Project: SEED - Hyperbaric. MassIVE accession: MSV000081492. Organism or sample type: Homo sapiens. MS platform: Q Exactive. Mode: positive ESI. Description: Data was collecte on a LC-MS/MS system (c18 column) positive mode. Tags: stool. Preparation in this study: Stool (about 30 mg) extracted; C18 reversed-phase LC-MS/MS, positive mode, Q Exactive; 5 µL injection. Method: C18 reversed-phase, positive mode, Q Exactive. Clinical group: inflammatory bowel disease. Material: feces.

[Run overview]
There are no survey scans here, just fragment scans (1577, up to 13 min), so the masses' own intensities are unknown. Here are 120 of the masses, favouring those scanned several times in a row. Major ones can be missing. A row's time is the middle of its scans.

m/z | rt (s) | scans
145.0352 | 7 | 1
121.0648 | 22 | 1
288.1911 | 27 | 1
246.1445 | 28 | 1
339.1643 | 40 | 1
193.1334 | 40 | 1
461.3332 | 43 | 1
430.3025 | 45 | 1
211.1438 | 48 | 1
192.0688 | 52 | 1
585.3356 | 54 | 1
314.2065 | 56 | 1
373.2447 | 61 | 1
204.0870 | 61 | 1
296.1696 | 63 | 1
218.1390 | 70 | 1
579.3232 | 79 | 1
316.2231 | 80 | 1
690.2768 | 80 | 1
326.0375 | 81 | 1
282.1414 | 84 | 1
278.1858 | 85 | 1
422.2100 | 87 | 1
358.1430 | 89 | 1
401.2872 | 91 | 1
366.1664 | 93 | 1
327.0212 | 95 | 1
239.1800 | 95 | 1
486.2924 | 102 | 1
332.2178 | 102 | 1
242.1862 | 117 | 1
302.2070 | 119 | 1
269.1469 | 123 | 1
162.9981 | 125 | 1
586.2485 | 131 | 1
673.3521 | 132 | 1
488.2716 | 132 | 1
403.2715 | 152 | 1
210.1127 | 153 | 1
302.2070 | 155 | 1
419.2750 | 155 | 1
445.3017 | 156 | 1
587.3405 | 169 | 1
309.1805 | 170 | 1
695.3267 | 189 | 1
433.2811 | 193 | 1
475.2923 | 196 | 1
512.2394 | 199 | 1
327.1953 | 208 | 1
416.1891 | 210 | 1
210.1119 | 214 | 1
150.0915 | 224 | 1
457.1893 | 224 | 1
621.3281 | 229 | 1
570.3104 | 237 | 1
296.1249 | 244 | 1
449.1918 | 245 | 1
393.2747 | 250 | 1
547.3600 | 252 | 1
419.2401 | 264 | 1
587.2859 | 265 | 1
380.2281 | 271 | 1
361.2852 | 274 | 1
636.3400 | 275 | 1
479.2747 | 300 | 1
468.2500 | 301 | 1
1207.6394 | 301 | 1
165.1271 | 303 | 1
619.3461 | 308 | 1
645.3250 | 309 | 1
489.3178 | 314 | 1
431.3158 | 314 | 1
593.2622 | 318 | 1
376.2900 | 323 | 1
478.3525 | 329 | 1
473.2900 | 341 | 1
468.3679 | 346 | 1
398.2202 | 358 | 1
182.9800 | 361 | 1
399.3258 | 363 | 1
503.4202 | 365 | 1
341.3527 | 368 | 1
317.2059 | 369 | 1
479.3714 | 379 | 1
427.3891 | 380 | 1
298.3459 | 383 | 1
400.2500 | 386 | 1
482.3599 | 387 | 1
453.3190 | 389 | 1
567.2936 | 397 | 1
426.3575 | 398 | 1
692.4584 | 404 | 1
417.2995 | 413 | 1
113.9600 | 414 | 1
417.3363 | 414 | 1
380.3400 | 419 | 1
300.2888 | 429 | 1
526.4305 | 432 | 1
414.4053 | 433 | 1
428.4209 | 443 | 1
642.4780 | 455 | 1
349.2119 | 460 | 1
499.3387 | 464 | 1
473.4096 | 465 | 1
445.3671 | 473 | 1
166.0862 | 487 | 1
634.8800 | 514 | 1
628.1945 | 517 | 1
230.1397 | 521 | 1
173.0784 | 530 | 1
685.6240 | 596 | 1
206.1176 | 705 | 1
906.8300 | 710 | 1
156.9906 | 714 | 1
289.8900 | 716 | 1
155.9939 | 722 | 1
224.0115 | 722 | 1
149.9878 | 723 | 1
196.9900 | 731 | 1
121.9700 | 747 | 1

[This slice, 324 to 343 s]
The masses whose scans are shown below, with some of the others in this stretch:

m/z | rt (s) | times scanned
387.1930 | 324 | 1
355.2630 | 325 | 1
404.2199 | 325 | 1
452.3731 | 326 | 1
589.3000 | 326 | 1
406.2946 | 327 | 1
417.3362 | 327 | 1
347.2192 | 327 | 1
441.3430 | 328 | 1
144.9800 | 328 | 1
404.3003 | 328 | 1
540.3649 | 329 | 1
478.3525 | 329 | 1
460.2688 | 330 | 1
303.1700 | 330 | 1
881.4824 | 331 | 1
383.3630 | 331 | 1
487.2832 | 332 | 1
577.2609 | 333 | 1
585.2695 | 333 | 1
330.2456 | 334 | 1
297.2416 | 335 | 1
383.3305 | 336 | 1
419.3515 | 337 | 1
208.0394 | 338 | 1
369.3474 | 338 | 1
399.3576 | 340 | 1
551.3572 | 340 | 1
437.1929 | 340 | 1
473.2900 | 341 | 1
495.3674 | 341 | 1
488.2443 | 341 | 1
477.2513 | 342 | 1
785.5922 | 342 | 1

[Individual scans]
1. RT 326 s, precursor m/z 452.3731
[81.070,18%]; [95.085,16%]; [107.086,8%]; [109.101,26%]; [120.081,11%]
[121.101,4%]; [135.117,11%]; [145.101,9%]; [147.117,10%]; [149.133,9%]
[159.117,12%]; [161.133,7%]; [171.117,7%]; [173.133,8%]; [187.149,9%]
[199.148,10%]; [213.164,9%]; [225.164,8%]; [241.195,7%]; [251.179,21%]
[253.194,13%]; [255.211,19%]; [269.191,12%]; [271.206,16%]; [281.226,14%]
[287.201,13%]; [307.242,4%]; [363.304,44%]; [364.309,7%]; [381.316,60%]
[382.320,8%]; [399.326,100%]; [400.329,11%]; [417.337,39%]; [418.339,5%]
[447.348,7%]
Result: Ion C27H50NO4+, likely [M+NH4]+ of C27H46O4; structure open. Confidence 0.94. Class: Steroids and steroid derivatives.
Peak formulas, by exact mass:
  417.337 C27H45O3+ (H2O + NH3 lost)
  399.326 C27H43O2+ (2 H2O + NH3 lost)
  381.316 C27H41O+
  363.304 C27H39+
  241.195 C18H25+
  225.164 C17H21+
  213.164 C16H21+
  199.148 C15H19+
  187.149 C14H19+
  173.133 C13H17+
  171.117 C13H15+
  161.133 C12H17+
  159.117 C12H15+
  149.133 C11H17+
  147.117 C11H15+
  145.101 C11H13+
  135.117 C10H15+
  121.101 C9H13+
  109.101 C8H13+
  107.086 C8H11+
  95.085 C7H11+
  81.070 C6H9+
Ranked candidates for C27H46O4 [M+NH4]+:
  3alpha,7alpha,12alpha-trihydroxy-5beta-cholestan-26-al, CC(C=O)CCCC(C)C1CCC2C3C(O)CC4CC(O)CCC4(C)C3CC(O)C12C 12%
  5-Cholestene-3beta,7alpha,12alpha,25-tetrol, CC(CCCC(C)(C)O)C1CCC2C3C(O)C=C4CC(O)CCC4(C)C3CC(O)C12C 4%
  CC(CCC(O)C(C)(C)O)C1CCC2C3C(O)CC4CC(=O)CCC4(C)C3CCC12C 3%
  something else 81%

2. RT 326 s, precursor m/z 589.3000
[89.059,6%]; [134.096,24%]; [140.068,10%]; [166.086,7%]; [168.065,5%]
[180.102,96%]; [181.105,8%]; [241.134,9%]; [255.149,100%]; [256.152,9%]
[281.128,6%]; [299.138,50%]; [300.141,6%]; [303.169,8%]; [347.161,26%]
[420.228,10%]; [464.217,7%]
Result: Ion formula probably C33H41N4O6+. Confidence 0.66.
Peak formulas, by exact mass:
  464.217 C26H30N3O5+ (C7H11NO lost)
  420.228 C25H30N3O3+ (C8H11NO3 lost)
  347.161 C18H23N2O5+
  299.138 C17H19N2O3+
  281.128 C17H17N2O2+
  255.149 C16H19N2O+
  241.134 C15H17N2O+
  180.102 C10H14NO2+
  166.086 C9H12NO2+
  134.096 C9H12N+
Ranked candidates for C33H40N4O6 [M+H]+:
  C=CC1=C(C)C(Cc2[nH]c(Cc3[nH]c(CC4NC(=O)C(C)=C4C=C)c(C)c3CCC(=O)O)c(CCC(=O)O)c2C)NC1=O 25%
  C=CC1=C(C)C(Cc2[nH]c(Cc3[nH]c(CC4NC(=O)C(C=C)=C4C)c(C)c3CCC(=O)O)c(CCC(=O)O)c2C)NC1=O (in silico) 4%
  something else 71%

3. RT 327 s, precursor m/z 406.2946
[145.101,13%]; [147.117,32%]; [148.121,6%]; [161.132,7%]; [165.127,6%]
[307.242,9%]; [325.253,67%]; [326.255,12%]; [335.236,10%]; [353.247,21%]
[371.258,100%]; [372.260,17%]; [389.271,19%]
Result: Ion C24H40NO4+, likely [M+NH4]+ of C24H36O4; structure open. Confidence 0.97. Class: Steroids and steroid derivatives.
Peak formulas, by exact mass:
  371.258 C24H35O3+ (H2O + NH3 lost)
  353.247 C24H33O2+ (2 H2O + NH3 lost)
  335.236 C24H31O+
  325.253 C23H33O+
  307.242 C23H31+
  165.127 C11H17O+
  161.132 C12H17+
  147.117 C11H15+
  145.101 C11H13+
Ranked candidates for C24H36O4 [M+NH4]+:
  3,12-Diketocholanic acid, CC(CCC(=O)O)C1CCC2C3CCC4CC(=O)CCC4(C)C3CC(=O)C12C 45%
  3,7-Diketocholanic acid, CC(CCC(=O)O)C1CCC2C3C(=O)CC4CC(=O)CCC4(C)C3CCC12C 7%
  something else 48%

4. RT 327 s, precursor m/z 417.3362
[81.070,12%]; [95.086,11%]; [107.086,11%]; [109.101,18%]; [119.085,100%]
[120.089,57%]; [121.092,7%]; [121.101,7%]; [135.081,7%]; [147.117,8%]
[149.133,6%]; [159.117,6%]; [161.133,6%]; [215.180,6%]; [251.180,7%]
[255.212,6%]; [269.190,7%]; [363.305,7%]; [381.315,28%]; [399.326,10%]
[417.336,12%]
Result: Appears at about the same time as scan 1, and together they fit one molecule, C27H46O4, as [M+NH4]+ there and [M+H-H2O]+ here. The ion is then C27H45O3+.
Peak formulas, by exact mass:
  417.336 C27H45O3+ precursor
  399.326 C27H43O2+ (H2O lost)
  381.315 C27H41O+ (2 H2O lost)
  363.305 C27H39+ (3 H2O lost)
  255.212 C19H27+ (C8H18O3 lost)
  215.180 C16H23+
  161.133 C12H17+
  159.117 C12H15+
  149.133 C11H17+
  147.117 C11H15+
  135.081 C9H11O+
  121.101 C9H13+
  119.085 C9H11+
  109.101 C8H13+
  107.086 C8H11+
  95.086 C7H11+
  81.070 C6H9+

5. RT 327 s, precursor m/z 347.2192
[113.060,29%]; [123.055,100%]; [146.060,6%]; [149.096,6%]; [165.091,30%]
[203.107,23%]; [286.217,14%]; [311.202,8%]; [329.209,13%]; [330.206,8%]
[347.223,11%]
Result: Ion formula probably C19H32NaO4+. Another ion of the same compound would help confirm this. Much of the strong signal is not assigned to this ion.

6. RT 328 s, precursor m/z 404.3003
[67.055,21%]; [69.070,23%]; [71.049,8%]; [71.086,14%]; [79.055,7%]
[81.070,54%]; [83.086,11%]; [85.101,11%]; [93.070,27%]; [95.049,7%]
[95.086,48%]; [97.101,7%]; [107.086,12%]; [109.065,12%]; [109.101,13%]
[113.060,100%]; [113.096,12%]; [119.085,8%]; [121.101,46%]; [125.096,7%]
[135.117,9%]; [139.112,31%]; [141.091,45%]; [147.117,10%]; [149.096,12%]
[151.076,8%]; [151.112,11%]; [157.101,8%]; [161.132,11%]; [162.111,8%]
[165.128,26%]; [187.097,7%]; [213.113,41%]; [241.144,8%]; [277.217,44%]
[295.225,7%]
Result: Ion C21H42NO6+, likely [M+NH4]+ of C21H38O6; structure open. Confidence 0.91.
Peak formulas, by exact mass:
  277.217 C18H29O2+
  213.113 C11H17O4+
  187.097 C9H15O4+
  165.128 C11H17O+
  161.132 C12H17+
  157.101 C12H13+
  151.112 C10H15O+
  151.076 C9H11O2+
  149.096 C10H13O+
  147.117 C11H15+
  141.091 C8H13O2+
  139.112 C9H15O+
  135.117 C10H15+
  125.096 C8H13O+
  121.101 C9H13+
  119.085 C9H11+
  113.096 C7H13O+
  113.060 C6H9O2+
  109.101 C8H13+
  109.065 C7H9O+
  107.086 C8H11+
  97.101 C7H13+
  95.086 C7H11+
  95.049 C6H7O+
  93.070 C7H9+
  85.101 C6H13+
  83.086 C6H11+
  81.070 C6H9+
  79.055 C6H7+
  71.086 C5H11+
  71.049 C4H7O+
  69.070 C5H9+
  67.055 C5H7+

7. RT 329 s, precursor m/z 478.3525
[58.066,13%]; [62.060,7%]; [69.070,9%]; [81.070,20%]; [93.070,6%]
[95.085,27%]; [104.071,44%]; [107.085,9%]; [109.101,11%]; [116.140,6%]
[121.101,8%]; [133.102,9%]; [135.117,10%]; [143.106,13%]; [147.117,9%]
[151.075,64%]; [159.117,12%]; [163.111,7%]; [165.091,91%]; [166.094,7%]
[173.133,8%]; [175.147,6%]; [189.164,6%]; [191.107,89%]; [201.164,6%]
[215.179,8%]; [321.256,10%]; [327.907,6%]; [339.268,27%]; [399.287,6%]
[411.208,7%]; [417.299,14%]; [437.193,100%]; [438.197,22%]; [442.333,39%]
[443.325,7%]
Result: Ion formula probably C28H48NO5+. Confidence 0.80.
Peak formulas, by exact mass:
  442.333 C28H44NO3+ (2 H2O lost)
  417.299 C26H41O4+ (C2H7NO lost)
  215.179 C16H23+
  201.164 C15H21+
  191.107 C12H15O2+
  189.164 C14H21+
  175.147 C13H19+
  173.133 C13H17+
  165.091 C10H13O2+
  163.111 C11H15O+
  159.117 C12H15+
  151.075 C9H11O2+
  147.117 C11H15+
  143.106 C8H15O2+
  135.117 C10H15+
  133.102 C10H13+
  121.101 C9H13+
  109.101 C8H13+
  107.085 C8H11+
  95.085 C7H11+
  93.070 C7H9+
  81.070 C6H9+
  69.070 C5H9+

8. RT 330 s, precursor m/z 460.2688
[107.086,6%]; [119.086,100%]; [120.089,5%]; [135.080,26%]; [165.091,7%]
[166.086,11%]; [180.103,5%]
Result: Ion formula probably C26H38NO6+. Another ion of the same compound would help confirm this. Confidence 0.71.
Peak formulas, by exact mass:
  180.103 C10H14NO2+
  166.086 C9H12NO2+
  165.091 C10H13O2+
  135.080 C9H11O+
  119.086 C9H11+
  107.086 C8H11+

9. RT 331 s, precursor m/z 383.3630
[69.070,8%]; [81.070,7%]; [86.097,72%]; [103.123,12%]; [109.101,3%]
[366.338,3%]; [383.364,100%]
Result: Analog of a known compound (CCCCCCCCCCCCCCC(=O)NCCCCCN); mass difference +56.0262, +C3H4O. Likely C23H46N2O2, observed as [M+H]+. The formula is firmer than the structure.
Peak formulas, by exact mass:
  383.364 C23H47N2O2+ precursor
  366.338 C23H44NO2+ (NH3 lost)
  109.101 C8H13+
  103.123 C5H15N2+
  86.097 C5H12N+
  81.070 C6H9+

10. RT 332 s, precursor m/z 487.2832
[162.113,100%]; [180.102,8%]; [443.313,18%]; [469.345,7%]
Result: Tentative formulas, best first: C24H43N2O6S+ 0.61. Assuming C24H43N2O6S+: fragments: 443.313 C23H43N2O6+, 180.102 C10H14NO2+, 162.113 C7H16NO3+. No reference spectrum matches.

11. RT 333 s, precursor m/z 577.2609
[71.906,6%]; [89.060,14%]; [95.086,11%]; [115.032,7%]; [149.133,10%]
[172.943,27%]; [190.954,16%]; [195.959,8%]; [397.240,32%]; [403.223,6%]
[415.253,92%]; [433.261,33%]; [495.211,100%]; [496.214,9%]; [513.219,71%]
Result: Small ions: 149.133 C11H17+, 95.086 C7H11+, 89.060 C4H9O2+. No formula scored well. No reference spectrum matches.

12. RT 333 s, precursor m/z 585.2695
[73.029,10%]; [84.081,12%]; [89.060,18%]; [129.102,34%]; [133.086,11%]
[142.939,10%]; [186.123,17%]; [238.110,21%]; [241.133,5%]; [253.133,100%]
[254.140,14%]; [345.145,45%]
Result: Ion C33H37N4O6+, likely [M+H]+ of C33H36N4O6; structure open. Confidence 0.87. Class: Tetrapyrroles and derivatives.
Peak formulas, by exact mass:
  345.145 C18H21N2O5+
  253.133 C16H17N2O+
  241.133 C15H17N2O+
  238.110 C15H14N2O+•
  186.123 C8H16N3O2+
  129.102 C6H13N2O+
  84.081 C5H10N+
  73.029 C3H5O2+
Ranked candidates for C33H36N4O6 [M+H]+:
  C=CC1=C(C)C(=Cc2[nH]c(Cc3[nH]c(C=C4NC(=O)C(C)=C4CCC(=O)O)c(CCC(=O)O)c3C)c(C)c2C=C)NC1=O 8%
  C=CC1=C(C)C(=O)NC1=Cc1[nH]c(Cc2[nH]c(C=C3NC(=O)C(C)=C3CCC(=O)O)c(CCC(=O)O)c2C)c(C)c1C=C 6%
  C=CC1=C(C)C(=O)NC1=Cc1[nH]c(Cc2[nH]c(C=C3NC(=O)C(C)=C3CCC(=O)O)c(CCC(=O)O)c2C)c(C=C)c1C 6%
  something else 80%

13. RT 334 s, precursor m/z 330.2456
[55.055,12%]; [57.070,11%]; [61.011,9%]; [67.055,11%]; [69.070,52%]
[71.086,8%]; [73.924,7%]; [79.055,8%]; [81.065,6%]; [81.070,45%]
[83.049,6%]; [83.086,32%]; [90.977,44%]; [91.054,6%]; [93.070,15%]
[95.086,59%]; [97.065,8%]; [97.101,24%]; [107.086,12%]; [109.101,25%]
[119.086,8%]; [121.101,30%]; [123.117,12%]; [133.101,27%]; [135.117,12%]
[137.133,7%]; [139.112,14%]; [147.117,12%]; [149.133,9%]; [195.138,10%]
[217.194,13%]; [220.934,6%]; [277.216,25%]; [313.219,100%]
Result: Ion C18H36NO2S+; neutral C18H35NO2S, RDBE 2; structure open.
Peak formulas, by exact mass:
  313.219 C18H33O2S+ (NH3 lost)
  217.194 C16H25+
  195.138 C12H19O2+
  149.133 C11H17+
  147.117 C11H15+
  139.112 C9H15O+ (C9H21NOS lost)
  137.133 C10H17+ (C8H19NO2S lost)
  135.117 C10H15+
  133.101 C10H13+
  123.117 C9H15+
  121.101 C9H13+
  119.086 C9H11+
  109.101 C8H13+
  107.086 C8H11+
  97.101 C7H13+
  97.065 C6H9O+
  95.086 C7H11+
  93.070 C7H9+
  91.054 C7H7+
  83.086 C6H11+
  83.049 C5H7O+
  81.070 C6H9+
  79.055 C6H7+
  71.086 C5H11+
  69.070 C5H9+
  67.055 C5H7+
  61.011 C2H5S+
  57.070 C4H9+
  55.055 C4H7+

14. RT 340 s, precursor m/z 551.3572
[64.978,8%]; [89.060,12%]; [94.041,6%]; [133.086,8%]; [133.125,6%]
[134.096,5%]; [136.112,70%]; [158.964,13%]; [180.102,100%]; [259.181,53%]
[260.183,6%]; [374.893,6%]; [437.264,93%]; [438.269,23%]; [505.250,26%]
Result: Small ions: 136.112 C9H14N+, 133.086 C6H13O3+, 89.060 C4H9O2+. No formula scored well. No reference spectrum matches.

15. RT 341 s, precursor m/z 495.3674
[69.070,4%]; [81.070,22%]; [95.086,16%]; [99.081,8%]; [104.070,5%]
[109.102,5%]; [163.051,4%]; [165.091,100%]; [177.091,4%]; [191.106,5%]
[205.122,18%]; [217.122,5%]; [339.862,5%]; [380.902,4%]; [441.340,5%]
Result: Ion C29H51O6+, likely [M+H]+ of C29H50O6; structure open. Confidence 0.88. Class: Prenol lipids.
Peak formulas, by exact mass:
  217.122 C14H17O2+
  205.122 C13H17O2+
  191.106 C12H15O2+
  177.091 C11H13O2+
  165.091 C10H13O2+
  109.102 C8H13+
  99.081 C6H11O+
  95.086 C7H11+
  81.070 C6H9+
  69.070 C5H9+

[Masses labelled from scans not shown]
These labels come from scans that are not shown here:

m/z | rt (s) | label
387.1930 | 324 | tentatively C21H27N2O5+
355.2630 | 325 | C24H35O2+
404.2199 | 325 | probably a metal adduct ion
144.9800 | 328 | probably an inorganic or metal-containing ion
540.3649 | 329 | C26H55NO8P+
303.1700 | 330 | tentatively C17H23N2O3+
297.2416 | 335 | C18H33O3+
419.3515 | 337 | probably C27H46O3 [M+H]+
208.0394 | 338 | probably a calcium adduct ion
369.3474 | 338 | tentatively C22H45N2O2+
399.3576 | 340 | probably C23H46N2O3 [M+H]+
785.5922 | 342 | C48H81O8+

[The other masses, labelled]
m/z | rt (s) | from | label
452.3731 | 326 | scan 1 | probably C27H46O4 [M+NH4]+
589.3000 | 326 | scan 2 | tentatively C33H41N4O6+
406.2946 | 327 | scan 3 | probably C24H36O4 [M+NH4]+
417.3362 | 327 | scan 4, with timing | probably [M+H-H2O]+ of the molecule that gives 452.3731 (C27H46O4)
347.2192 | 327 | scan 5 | tentatively C19H32NaO4+ (the spectrum may be mixed)
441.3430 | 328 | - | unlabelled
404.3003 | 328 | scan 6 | probably C21H38O6 [M+NH4]+
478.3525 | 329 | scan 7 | tentatively C28H48NO5+
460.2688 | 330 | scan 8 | tentatively C26H38NO6+
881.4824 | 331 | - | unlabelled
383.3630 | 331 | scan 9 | probably C23H46N2O2 [M+H]+
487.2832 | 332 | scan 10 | unlabelled
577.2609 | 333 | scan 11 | unlabelled
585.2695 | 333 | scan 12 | probably C33H36N4O6 [M+H]+
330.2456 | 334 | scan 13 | C18H36NO2S+
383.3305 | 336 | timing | probably [M+H-2H2O]+ of the molecule that gives 419.3515 (C27H46O3)
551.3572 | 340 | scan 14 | unlabelled
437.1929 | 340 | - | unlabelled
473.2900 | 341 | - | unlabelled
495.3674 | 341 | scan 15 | probably C29H50O6 [M+H]+
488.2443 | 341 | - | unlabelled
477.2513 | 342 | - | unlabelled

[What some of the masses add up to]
- At 326 s, 2 masses probably come from one molecule, C27H46O4: 452.3731 [M+NH4]+ and 417.3362 [M+H-H2O]+.
- At 337 s, 2 masses probably come from one molecule, C27H46O3: 419.3515 [M+H]+ and 383.3305 [M+H-2H2O]+.